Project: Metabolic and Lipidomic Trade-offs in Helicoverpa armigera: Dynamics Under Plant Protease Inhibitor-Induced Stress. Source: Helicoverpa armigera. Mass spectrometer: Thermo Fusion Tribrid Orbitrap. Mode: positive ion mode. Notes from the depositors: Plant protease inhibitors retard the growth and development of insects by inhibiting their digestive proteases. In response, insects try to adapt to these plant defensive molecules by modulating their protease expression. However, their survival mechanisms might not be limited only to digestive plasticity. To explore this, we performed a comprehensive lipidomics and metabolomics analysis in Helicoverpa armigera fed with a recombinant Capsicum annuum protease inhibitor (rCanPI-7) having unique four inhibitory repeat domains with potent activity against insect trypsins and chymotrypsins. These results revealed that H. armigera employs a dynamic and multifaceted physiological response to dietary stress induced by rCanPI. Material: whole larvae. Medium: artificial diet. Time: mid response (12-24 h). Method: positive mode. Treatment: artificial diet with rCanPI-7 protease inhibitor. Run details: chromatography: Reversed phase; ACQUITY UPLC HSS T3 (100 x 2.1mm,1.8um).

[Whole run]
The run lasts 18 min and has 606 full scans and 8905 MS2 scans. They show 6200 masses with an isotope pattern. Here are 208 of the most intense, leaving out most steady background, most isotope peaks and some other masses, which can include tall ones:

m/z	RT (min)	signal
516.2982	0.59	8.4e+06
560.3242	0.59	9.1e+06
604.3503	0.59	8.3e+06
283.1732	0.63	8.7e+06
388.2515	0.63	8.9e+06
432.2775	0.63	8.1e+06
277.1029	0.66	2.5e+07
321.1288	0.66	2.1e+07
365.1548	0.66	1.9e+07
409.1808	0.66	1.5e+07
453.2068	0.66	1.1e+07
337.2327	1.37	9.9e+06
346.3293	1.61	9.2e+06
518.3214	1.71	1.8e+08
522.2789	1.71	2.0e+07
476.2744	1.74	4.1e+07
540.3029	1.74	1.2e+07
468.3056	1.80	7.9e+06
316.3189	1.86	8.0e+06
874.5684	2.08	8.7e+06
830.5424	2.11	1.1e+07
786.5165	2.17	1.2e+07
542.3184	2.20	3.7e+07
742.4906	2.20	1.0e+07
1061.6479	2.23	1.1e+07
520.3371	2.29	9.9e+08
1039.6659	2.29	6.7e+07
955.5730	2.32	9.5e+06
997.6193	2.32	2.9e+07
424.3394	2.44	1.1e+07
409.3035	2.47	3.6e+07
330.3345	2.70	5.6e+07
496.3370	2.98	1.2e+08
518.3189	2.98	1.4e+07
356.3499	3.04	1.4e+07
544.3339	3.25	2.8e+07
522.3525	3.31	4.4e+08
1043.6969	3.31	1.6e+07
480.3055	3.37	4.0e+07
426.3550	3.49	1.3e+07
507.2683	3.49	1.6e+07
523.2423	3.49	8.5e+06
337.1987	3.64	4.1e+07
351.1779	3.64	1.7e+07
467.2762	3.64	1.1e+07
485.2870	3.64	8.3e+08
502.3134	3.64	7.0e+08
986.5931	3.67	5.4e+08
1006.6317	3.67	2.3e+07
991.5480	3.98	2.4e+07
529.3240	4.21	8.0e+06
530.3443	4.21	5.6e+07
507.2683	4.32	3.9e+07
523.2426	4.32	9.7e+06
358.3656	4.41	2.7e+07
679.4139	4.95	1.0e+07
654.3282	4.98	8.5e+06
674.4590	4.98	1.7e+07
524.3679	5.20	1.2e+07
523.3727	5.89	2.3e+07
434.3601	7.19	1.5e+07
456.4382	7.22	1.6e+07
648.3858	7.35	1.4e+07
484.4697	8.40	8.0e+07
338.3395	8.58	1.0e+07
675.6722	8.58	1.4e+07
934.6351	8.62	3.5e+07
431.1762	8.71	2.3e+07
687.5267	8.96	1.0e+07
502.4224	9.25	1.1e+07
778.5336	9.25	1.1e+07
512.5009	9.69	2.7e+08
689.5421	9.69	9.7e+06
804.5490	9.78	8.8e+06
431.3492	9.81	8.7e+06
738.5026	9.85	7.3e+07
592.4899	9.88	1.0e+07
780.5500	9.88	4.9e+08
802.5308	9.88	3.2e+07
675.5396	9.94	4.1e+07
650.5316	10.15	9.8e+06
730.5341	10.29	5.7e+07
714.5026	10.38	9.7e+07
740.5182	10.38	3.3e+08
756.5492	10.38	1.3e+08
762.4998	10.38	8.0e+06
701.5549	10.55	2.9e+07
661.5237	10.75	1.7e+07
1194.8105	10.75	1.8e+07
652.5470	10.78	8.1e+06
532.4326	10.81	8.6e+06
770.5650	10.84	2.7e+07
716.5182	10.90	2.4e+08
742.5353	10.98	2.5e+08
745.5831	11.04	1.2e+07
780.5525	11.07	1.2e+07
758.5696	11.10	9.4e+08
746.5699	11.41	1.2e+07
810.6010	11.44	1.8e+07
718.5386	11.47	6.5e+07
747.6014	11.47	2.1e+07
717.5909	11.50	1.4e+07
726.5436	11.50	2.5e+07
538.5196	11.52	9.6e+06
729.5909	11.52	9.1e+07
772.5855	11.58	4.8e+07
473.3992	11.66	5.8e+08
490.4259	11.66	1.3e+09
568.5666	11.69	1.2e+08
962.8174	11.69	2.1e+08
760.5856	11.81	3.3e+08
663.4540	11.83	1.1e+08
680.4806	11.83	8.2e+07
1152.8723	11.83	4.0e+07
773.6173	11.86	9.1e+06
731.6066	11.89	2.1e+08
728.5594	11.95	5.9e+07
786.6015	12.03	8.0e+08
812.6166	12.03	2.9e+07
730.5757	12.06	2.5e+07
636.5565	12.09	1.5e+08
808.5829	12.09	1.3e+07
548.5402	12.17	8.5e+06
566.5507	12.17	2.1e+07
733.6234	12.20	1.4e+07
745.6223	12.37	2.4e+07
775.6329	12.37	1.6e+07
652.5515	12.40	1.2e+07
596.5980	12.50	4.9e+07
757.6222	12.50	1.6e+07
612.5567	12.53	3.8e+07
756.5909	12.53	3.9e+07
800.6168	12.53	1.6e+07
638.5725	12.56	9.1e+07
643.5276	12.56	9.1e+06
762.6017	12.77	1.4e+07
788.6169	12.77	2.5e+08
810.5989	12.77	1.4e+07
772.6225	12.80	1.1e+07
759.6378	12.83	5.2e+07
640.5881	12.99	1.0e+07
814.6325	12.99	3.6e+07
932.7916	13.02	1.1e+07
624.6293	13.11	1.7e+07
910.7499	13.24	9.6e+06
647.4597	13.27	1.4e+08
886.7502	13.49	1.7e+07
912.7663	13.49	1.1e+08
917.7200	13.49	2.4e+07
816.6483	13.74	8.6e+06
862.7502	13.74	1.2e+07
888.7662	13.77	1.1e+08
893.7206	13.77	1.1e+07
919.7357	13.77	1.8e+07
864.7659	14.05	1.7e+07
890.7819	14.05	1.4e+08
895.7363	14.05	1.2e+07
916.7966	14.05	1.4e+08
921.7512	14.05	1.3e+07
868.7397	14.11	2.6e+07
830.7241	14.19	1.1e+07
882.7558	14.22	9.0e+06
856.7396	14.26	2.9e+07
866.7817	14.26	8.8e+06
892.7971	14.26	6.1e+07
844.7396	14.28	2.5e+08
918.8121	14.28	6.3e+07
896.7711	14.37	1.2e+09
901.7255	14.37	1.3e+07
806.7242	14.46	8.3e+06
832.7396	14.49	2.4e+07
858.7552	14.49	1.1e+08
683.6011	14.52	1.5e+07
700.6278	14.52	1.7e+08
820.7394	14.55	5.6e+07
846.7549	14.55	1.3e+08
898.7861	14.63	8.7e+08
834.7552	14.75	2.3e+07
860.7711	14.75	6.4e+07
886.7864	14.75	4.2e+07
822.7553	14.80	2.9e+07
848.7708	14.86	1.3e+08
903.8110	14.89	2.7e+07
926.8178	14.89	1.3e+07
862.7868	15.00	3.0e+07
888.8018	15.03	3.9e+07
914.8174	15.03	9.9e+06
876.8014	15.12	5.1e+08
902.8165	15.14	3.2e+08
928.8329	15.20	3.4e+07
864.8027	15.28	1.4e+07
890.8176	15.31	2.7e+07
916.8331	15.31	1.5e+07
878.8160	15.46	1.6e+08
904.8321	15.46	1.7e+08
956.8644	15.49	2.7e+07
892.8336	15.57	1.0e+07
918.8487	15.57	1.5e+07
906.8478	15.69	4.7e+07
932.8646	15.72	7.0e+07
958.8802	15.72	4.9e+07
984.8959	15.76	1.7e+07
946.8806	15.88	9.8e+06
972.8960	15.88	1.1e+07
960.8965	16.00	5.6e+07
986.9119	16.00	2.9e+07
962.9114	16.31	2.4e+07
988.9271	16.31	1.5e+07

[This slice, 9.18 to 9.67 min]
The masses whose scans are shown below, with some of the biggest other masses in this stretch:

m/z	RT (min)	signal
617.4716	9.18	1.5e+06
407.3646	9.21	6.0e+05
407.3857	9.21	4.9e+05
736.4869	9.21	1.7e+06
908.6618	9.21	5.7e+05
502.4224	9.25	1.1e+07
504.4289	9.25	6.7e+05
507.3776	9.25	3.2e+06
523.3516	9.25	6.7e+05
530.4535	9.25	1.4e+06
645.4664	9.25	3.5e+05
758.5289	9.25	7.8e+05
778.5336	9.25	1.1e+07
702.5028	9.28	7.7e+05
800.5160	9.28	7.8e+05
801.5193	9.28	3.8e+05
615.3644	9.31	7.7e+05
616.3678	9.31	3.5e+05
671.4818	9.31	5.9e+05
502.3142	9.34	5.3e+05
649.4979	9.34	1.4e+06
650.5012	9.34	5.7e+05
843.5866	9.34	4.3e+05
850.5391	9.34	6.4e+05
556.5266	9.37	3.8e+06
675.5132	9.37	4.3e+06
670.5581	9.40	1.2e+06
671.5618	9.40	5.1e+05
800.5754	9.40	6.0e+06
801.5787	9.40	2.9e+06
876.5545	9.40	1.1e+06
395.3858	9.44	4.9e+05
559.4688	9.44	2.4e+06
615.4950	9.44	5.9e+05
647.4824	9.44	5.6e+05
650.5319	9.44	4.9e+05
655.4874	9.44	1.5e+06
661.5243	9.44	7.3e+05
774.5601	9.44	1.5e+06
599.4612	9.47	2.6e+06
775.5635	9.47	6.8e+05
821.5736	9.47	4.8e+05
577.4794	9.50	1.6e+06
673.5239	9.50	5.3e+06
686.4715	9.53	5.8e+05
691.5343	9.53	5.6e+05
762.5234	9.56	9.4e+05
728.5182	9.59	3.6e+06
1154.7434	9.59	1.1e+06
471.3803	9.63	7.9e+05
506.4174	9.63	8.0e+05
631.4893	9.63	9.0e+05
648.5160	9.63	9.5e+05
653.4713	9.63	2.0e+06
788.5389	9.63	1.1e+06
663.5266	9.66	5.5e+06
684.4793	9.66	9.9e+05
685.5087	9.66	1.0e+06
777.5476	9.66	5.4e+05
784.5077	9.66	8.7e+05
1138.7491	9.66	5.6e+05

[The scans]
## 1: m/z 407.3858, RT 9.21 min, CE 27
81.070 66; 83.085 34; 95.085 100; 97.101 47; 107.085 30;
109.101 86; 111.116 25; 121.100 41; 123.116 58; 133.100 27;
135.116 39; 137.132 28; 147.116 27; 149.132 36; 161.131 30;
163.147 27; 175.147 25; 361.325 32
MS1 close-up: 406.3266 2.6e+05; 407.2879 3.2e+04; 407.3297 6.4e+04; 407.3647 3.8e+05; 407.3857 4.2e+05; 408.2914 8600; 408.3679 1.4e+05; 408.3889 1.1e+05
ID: Small ions: 163.147 C12H19+, 147.116 C11H15+, 137.132 C10H17+, 135.116 C10H15+, 133.100 C10H13+, 123.116 C9H15+, 121.100 C9H13+, 111.116 C8H15+, 109.101 C8H13+, 107.085 C8H11+, 97.101 C7H13+, 95.085 C7H11+, 83.085 C6H11+, 81.070 C6H9+. Tentative formulas, best first: C27H51O2+ 0.43. The spectrum may be mixed.

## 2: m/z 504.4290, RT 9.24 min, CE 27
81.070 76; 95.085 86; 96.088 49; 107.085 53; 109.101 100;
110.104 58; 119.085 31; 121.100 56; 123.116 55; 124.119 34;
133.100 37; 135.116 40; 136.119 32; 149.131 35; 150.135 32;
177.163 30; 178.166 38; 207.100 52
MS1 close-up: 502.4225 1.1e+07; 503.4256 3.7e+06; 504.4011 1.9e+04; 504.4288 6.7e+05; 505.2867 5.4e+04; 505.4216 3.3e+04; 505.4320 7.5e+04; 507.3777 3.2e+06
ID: Small ions: 135.116 C10H15+, 123.116 C9H15+, 121.100 C9H13+, 119.085 C9H11+, 109.101 C8H13+, 107.085 C8H11+, 95.085 C7H11+, 81.070 C6H9+.

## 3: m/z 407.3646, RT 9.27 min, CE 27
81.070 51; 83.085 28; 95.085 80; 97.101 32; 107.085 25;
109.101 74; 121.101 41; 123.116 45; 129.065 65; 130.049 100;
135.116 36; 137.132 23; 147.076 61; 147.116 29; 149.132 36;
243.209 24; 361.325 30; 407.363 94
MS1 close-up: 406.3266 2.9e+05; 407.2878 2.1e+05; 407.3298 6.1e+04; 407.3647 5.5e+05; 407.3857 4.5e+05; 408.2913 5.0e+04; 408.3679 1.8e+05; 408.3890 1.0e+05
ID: The ion is C30H47+. This scan alone may not settle the call. Estimated probability 0.95. The spectrum may be mixed.
Annotated peaks:
407.363 precursor
243.209 C18H27+ (C12H20 lost)
149.132 C11H17+
147.116 C11H15+
137.132 C10H17+
135.116 C10H15+
123.116 C9H15+
121.101 C9H13+
109.101 C8H13+
107.085 C8H11+
97.101 C7H13+
95.085 C7H11+
83.085 C6H11+
81.070 C6H9+

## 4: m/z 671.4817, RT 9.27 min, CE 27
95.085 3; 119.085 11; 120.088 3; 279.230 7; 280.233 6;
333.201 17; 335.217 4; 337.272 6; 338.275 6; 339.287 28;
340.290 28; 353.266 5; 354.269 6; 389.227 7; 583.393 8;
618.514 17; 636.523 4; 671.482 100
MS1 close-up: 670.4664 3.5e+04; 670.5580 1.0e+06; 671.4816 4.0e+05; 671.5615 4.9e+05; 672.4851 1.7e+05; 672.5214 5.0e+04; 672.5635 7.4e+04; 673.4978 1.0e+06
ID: Ion formula probably C39H68NaO7+. Estimated probability 0.56. The spectrum may be mixed.
Annotated peaks:
671.482 precursor
583.393 C34H56NaO6+ (C5H12O lost)
119.085 C9H11+
95.085 C7H11+

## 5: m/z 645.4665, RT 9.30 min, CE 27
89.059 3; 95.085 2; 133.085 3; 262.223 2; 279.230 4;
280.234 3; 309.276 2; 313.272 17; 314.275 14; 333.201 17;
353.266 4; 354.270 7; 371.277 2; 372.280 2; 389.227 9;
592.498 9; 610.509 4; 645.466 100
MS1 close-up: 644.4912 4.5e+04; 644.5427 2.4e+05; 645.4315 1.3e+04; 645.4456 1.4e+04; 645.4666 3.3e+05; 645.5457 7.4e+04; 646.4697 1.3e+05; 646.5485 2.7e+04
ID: Ion formula probably C37H66NaO7+. This ion alone may not settle the call. Estimated probability 0.73.
Annotated peaks:
645.466 precursor
389.227 C21H34NaO5+
313.272 C19H37O3+
95.085 C7H11+

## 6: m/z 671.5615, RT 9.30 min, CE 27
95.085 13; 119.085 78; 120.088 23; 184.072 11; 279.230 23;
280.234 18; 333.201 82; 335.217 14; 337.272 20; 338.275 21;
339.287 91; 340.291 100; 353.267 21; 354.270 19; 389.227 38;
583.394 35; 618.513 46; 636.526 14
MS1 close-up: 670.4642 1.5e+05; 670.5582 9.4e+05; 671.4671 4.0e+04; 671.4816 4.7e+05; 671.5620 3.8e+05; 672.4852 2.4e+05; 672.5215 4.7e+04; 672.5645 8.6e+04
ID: Ion formula probably C39H76NO7+. What was isolated is the M+1 isotope of that ion. Estimated probability 0.81. The spectrum may be mixed.

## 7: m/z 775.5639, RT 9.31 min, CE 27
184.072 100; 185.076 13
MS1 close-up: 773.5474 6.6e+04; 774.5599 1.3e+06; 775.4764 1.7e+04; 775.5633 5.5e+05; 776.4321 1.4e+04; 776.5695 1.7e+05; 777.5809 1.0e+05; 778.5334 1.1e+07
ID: Probably PC 34:2;O, C42H80NO9P, as [M+H]+. What was isolated is the M+1 isotope of that ion. Estimated probability 0.75.

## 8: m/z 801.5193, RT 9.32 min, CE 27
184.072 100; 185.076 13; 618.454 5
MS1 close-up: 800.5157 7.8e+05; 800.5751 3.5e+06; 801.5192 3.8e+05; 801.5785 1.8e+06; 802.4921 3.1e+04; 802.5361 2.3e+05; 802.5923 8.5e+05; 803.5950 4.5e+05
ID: A weak lead: PC 38:9, C46H74NO8P, [M+H]+. What was isolated is the M+1 isotope of that ion. Estimated probability 0.61. The spectrum may be mixed.

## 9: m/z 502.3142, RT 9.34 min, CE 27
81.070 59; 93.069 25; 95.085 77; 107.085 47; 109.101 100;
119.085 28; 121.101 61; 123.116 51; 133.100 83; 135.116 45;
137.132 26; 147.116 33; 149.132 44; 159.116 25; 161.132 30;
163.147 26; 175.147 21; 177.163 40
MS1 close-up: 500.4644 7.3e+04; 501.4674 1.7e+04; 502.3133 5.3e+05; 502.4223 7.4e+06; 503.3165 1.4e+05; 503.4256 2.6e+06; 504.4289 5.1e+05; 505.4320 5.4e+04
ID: Ion formula probably C29H44NO6+. This ion alone may not settle the call. Estimated probability 0.79. The spectrum may be mixed.
Annotated peaks:
177.163 C13H21+
175.147 C13H19+
163.147 C12H19+
161.132 C12H17+
159.116 C12H15+
149.132 C11H17+
147.116 C11H15+
137.132 C10H17+
135.116 C10H15+
133.100 C10H13+
123.116 C9H15+
121.101 C9H13+
119.085 C9H11+
109.101 C8H13+
107.085 C8H11+
95.085 C7H11+
93.069 C7H9+
81.070 C6H9+

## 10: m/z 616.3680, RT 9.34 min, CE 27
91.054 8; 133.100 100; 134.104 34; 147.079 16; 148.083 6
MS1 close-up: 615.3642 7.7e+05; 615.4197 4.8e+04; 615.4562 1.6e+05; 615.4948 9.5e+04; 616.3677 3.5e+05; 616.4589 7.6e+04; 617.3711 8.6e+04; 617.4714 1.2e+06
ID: Small ions: 133.100 C10H13+, 91.054 C7H7+.

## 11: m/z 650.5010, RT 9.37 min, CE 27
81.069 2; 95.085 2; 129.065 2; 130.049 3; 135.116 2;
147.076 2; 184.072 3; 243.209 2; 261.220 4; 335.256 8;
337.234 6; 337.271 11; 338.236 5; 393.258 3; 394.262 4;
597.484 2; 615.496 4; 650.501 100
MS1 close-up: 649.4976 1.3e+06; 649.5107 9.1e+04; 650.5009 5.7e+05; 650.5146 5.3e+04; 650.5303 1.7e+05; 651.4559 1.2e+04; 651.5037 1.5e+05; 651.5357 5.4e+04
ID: Ion formula probably C37H70NaO7+. What was isolated is the M+1 isotope of that ion. Estimated probability 0.59.

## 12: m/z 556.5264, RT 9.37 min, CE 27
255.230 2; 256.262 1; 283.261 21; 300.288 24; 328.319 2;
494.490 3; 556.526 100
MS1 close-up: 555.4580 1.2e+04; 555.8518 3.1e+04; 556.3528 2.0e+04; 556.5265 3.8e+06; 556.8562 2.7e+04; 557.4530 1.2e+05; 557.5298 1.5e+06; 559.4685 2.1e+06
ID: Ion formula probably C34H70NO4+. Estimated probability 0.73.
Annotated peaks:
556.526 precursor
494.490 C32H64NO2+ (C2H6O2 lost)
328.319 C20H42NO2+
300.288 C18H38NO2+
283.261 C18H35O2+
256.262 C16H34NO+
255.230 C16H31O2+

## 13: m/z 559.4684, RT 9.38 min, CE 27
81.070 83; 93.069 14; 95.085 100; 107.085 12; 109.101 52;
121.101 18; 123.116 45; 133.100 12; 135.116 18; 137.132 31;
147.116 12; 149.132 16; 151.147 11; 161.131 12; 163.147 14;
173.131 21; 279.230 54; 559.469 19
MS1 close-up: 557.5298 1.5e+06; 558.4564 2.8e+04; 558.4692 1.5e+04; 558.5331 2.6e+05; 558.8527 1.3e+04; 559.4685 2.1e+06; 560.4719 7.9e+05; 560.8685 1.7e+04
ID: Ion formula probably C36H63O4+. Estimated probability 0.82.
Annotated peaks:
559.469 precursor
279.230 C18H31O2+
173.131 C13H17+
163.147 C12H19+
161.131 C12H17+
151.147 C11H19+
149.132 C11H17+
147.116 C11H15+
137.132 C10H17+
135.116 C10H15+
133.100 C10H13+
123.116 C9H15+
121.101 C9H13+
109.101 C8H13+
107.085 C8H11+
95.085 C7H11+
93.069 C7H9+
81.070 C6H9+

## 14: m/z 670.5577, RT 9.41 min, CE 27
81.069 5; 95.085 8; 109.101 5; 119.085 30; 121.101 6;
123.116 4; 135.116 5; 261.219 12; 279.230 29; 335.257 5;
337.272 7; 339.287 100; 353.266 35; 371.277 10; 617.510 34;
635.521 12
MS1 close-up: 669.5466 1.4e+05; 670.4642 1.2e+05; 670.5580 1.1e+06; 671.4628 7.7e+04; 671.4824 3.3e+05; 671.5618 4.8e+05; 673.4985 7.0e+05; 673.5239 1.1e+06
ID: Ion formula probably C39H76NO7+.
Annotated peaks:
635.521 C39H71O6+ (H2O + NH3 lost)
617.510 C39H69O5+ (2 H2O + NH3 lost)
371.277 C21H39O5+
353.266 C21H37O4+
339.287 C21H39O3+
337.272 C21H37O3+
335.257 C21H35O3+
279.230 C18H31O2+
261.219 C18H29O+
135.116 C10H15+
123.116 C9H15+
121.101 C9H13+
119.085 C9H11+
109.101 C8H13+
95.085 C7H11+
81.069 C6H9+

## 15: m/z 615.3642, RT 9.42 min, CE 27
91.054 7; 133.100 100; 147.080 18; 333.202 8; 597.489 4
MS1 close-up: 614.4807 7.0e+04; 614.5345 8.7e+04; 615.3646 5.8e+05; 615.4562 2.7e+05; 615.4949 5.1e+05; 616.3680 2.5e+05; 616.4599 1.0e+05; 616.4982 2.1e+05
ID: Ion formula probably C30H57NaO9P+. The call may need more than this one scan. Estimated probability 0.54. The spectrum may be mixed.
Annotated peaks:
147.080 C10H11O+
133.100 C10H13+
91.054 C7H7+

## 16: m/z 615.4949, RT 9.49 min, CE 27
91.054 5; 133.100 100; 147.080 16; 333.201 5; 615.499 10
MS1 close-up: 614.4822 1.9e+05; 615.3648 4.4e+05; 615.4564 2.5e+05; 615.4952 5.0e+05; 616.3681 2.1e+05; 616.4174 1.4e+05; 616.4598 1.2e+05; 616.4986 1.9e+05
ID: Ion formula probably C39H67O5+. The spectrum may be mixed.
Annotated peaks:
615.499 precursor
333.201 C20H29O4+
147.080 C10H11O+
133.100 C10H13+
91.054 C7H7+

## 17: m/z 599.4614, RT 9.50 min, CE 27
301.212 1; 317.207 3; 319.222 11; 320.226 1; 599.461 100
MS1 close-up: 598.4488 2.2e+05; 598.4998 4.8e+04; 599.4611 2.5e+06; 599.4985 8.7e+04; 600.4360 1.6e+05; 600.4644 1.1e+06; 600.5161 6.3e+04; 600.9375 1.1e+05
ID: Ion formula probably C36H64NaO5+. This ion alone may not settle the call. Estimated probability 0.86.
Annotated peaks:
599.461 precursor
317.207 C18H30NaO3+

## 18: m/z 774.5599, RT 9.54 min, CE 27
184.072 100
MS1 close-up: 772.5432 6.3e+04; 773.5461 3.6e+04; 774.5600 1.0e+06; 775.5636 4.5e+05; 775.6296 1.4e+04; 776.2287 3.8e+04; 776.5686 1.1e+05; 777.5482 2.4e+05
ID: Probably PC 34:2;O, C42H80NO9P, as [M+H]+. Estimated probability 0.86.
Annotated peaks:
184.072 C5H15NO4P+

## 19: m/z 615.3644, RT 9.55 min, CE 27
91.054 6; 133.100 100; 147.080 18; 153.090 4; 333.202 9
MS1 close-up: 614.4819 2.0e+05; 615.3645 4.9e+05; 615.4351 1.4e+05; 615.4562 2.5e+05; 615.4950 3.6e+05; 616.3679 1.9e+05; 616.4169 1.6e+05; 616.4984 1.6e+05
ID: Small ions: 133.100 C10H13+, 91.054 C7H7+. The spectrum may be mixed.

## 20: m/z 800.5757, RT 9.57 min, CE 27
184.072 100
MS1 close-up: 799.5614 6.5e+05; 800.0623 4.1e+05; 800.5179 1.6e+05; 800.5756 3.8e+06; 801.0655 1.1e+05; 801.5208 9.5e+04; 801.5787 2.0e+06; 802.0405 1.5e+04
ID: Ion formula probably C44H83NO9P+. Estimated probability 0.88. Class: Glycerophospholipids.
Annotated peaks:
184.072 C5H15NO4P+

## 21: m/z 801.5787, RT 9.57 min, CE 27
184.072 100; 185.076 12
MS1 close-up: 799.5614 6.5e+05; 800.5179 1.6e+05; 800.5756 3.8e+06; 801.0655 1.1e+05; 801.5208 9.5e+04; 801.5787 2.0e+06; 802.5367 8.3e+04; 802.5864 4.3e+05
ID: Ion formula probably C44H83NO9P+. What was isolated is the M+1 isotope of that ion. Estimated probability 0.87.

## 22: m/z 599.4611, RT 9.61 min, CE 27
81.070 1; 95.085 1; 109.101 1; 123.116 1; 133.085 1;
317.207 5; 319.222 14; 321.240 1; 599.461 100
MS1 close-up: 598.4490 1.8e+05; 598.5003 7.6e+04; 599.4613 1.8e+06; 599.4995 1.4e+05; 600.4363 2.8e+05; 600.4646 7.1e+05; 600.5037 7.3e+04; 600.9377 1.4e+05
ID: Ion formula probably C36H64NaO5+. This ion alone may not settle the call. Estimated probability 0.82.
Annotated peaks:
599.461 precursor
123.116 C9H15+
109.101 C8H13+
95.085 C7H11+
81.070 C6H9+

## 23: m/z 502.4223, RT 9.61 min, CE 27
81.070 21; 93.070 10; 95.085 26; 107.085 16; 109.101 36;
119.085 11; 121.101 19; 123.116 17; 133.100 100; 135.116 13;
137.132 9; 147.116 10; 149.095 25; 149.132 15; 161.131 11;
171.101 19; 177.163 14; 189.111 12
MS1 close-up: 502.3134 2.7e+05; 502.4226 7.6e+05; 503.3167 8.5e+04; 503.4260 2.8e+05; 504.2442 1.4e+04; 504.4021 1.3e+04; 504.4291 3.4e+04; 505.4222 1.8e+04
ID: Likely formula C32H52O3 ([M+NH4]+, ion C32H56NO3+). This scan alone may not settle the call. Estimated probability 0.86.
Annotated peaks:
177.163 C13H21+
171.101 C9H15O3+
161.131 C12H17+
149.132 C11H17+
149.095 C10H13O+
147.116 C11H15+
137.132 C10H17+
135.116 C10H15+
133.100 C10H13+
123.116 C9H15+
121.101 C9H13+
119.085 C9H11+
109.101 C8H13+
107.085 C8H11+
95.085 C7H11+
93.070 C7H9+
81.070 C6H9+

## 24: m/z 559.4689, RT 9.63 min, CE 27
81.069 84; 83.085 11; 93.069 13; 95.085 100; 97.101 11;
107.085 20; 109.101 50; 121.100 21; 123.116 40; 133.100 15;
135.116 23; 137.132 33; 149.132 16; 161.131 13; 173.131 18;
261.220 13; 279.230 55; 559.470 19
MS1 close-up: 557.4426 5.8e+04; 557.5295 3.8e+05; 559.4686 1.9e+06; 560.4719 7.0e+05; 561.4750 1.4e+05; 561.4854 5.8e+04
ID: Ion formula probably C36H63O4+. Estimated probability 0.82.
Annotated peaks:
559.470 precursor
279.230 C18H31O2+
261.220 C18H29O+
173.131 C13H17+
161.131 C12H17+
149.132 C11H17+
137.132 C10H17+
135.116 C10H15+
133.100 C10H13+
123.116 C9H15+
121.100 C9H13+
109.101 C8H13+
107.085 C8H11+
97.101 C7H13+
95.085 C7H11+
93.069 C7H9+
83.085 C6H11+
81.069 C6H9+

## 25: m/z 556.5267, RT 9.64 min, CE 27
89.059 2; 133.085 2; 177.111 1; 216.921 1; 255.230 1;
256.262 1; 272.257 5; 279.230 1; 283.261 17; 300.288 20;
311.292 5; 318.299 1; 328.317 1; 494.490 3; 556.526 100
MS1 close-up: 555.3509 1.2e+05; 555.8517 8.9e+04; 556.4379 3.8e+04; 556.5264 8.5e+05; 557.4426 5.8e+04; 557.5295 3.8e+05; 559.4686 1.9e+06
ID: Ion formula probably C34H70NO4+. Estimated probability 0.73.
Annotated peaks:
556.526 precursor
494.490 C32H64NO2+ (C2H6O2 lost)
328.317 C20H42NO2+
318.299 C18H40NO3+
311.292 C20H39O2+
300.288 C18H38NO2+
283.261 C18H35O2+
279.230 C18H31O2+
272.257 C16H34NO2+
256.262 C16H34NO+
255.230 C16H31O2+

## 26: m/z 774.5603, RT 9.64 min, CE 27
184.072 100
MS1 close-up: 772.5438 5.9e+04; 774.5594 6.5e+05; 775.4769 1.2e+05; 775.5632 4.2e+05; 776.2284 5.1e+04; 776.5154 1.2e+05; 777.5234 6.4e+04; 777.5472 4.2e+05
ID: Probably PC 34:2;O, C42H80NO9P, as [M+H]+. Estimated probability 0.86.
Annotated peaks:
184.072 C5H15NO4P+

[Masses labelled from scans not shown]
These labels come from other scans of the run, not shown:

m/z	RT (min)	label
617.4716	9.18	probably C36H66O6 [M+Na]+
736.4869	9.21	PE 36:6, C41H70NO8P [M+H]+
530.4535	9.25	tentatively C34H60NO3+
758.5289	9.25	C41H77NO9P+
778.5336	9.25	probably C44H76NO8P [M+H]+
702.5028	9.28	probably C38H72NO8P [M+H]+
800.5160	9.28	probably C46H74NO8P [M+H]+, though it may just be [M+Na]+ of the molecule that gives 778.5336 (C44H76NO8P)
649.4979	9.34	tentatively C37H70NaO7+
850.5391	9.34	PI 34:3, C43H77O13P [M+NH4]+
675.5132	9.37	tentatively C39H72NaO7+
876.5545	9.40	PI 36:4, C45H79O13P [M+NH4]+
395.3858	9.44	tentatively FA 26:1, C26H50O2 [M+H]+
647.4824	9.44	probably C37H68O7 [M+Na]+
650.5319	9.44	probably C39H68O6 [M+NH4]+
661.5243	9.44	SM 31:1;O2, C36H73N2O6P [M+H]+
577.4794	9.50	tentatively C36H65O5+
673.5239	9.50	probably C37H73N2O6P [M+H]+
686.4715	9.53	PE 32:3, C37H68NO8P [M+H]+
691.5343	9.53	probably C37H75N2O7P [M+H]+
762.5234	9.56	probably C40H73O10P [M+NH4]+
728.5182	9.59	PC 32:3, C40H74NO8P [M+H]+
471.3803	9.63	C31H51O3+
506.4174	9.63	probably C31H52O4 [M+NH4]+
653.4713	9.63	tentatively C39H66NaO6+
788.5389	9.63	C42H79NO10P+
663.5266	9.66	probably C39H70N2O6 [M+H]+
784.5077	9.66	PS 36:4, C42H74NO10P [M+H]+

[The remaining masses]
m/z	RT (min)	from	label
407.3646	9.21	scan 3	probably C30H47+ (the spectrum may be mixed)
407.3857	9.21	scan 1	unlabelled
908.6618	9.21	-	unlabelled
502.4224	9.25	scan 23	probably C32H52O3 [M+NH4]+
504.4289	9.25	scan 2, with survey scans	probably an isotope peak of 502.4224
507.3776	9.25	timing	probably [M+Na]+ of the molecule that gives 502.4224 (C32H52O3)
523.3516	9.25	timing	probably [M+K]+ of the molecule that gives 502.4224 (C32H52O3)
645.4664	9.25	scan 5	tentatively C37H66NaO7+
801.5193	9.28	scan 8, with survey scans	probably an isotope peak of 800.5160
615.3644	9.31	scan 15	tentatively C30H57NaO9P+ (the spectrum may be mixed)
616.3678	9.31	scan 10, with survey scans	probably an isotope peak of 615.3644
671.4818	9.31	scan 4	tentatively C39H68NaO7+ (the spectrum may be mixed)
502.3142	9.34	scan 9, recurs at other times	tentatively C29H44NO6+ (the spectrum may be mixed) (perhaps background, or a peak's tail)
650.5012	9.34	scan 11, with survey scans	probably an isotope peak of 649.4979
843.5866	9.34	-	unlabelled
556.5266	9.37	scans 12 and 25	tentatively C34H70NO4+
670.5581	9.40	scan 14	tentatively C39H76NO7+
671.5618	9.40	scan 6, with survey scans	probably an isotope peak of 670.5581
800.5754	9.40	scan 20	tentatively C44H83NO9P+
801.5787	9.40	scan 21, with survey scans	probably an isotope peak of 800.5754
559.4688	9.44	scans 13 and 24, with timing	probably [M+H-H2O]+ of the molecule that gives 577.4794 (tentatively C36H64O5)
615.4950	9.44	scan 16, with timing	probably [M+H-H2O]+ of the molecule that gives 650.5319 (C39H68O6)
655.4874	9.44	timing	probably [M+Na]+ of the molecule that gives 650.5319 (C39H68O6)
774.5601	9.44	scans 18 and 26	likely PC 34:2;O, C42H80NO9P [M+H]+
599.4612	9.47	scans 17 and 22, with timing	probably [M+Na]+ of the molecule that gives 577.4794 (tentatively C36H64O5)
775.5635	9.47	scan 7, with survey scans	probably an isotope peak of 774.5601
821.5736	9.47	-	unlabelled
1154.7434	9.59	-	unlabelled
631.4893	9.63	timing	probably [M+H]+ of the molecule that gives 653.4713 (tentatively C39H66O6)
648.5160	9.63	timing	probably [M+NH4]+ of the molecule that gives 653.4713 (tentatively C39H66O6)
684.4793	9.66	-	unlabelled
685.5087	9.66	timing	probably [M+Na]+ of the molecule that gives 663.5266 (C39H70N2O6)
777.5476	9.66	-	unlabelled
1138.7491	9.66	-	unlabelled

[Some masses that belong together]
- At 9.25 min, 3 masses probably come from one molecule, C32H52O3: 502.4224 [M+NH4]+, 507.3776 [M+Na]+ and 523.3516 [M+K]+.
- At 9.44 min, 3 masses probably come from one molecule, C39H68O6: 650.5319 [M+NH4]+, 655.4874 [M+Na]+ and 615.4950 [M+H-H2O]+.
- At 9.50 min, 3 masses probably come from one molecule, C36H64O5: 577.4794 [M+H]+, 599.4612 [M+Na]+ and 559.4688 [M+H-H2O]+.
- At 9.63 min, 3 masses probably come from one molecule, C39H66O6: 653.4713 [M+Na]+, 631.4893 [M+H]+ and 648.5160 [M+NH4]+.
- At 9.66 min, 2 masses probably come from one molecule, C39H70N2O6: 663.5266 [M+H]+ and 685.5087 [M+Na]+.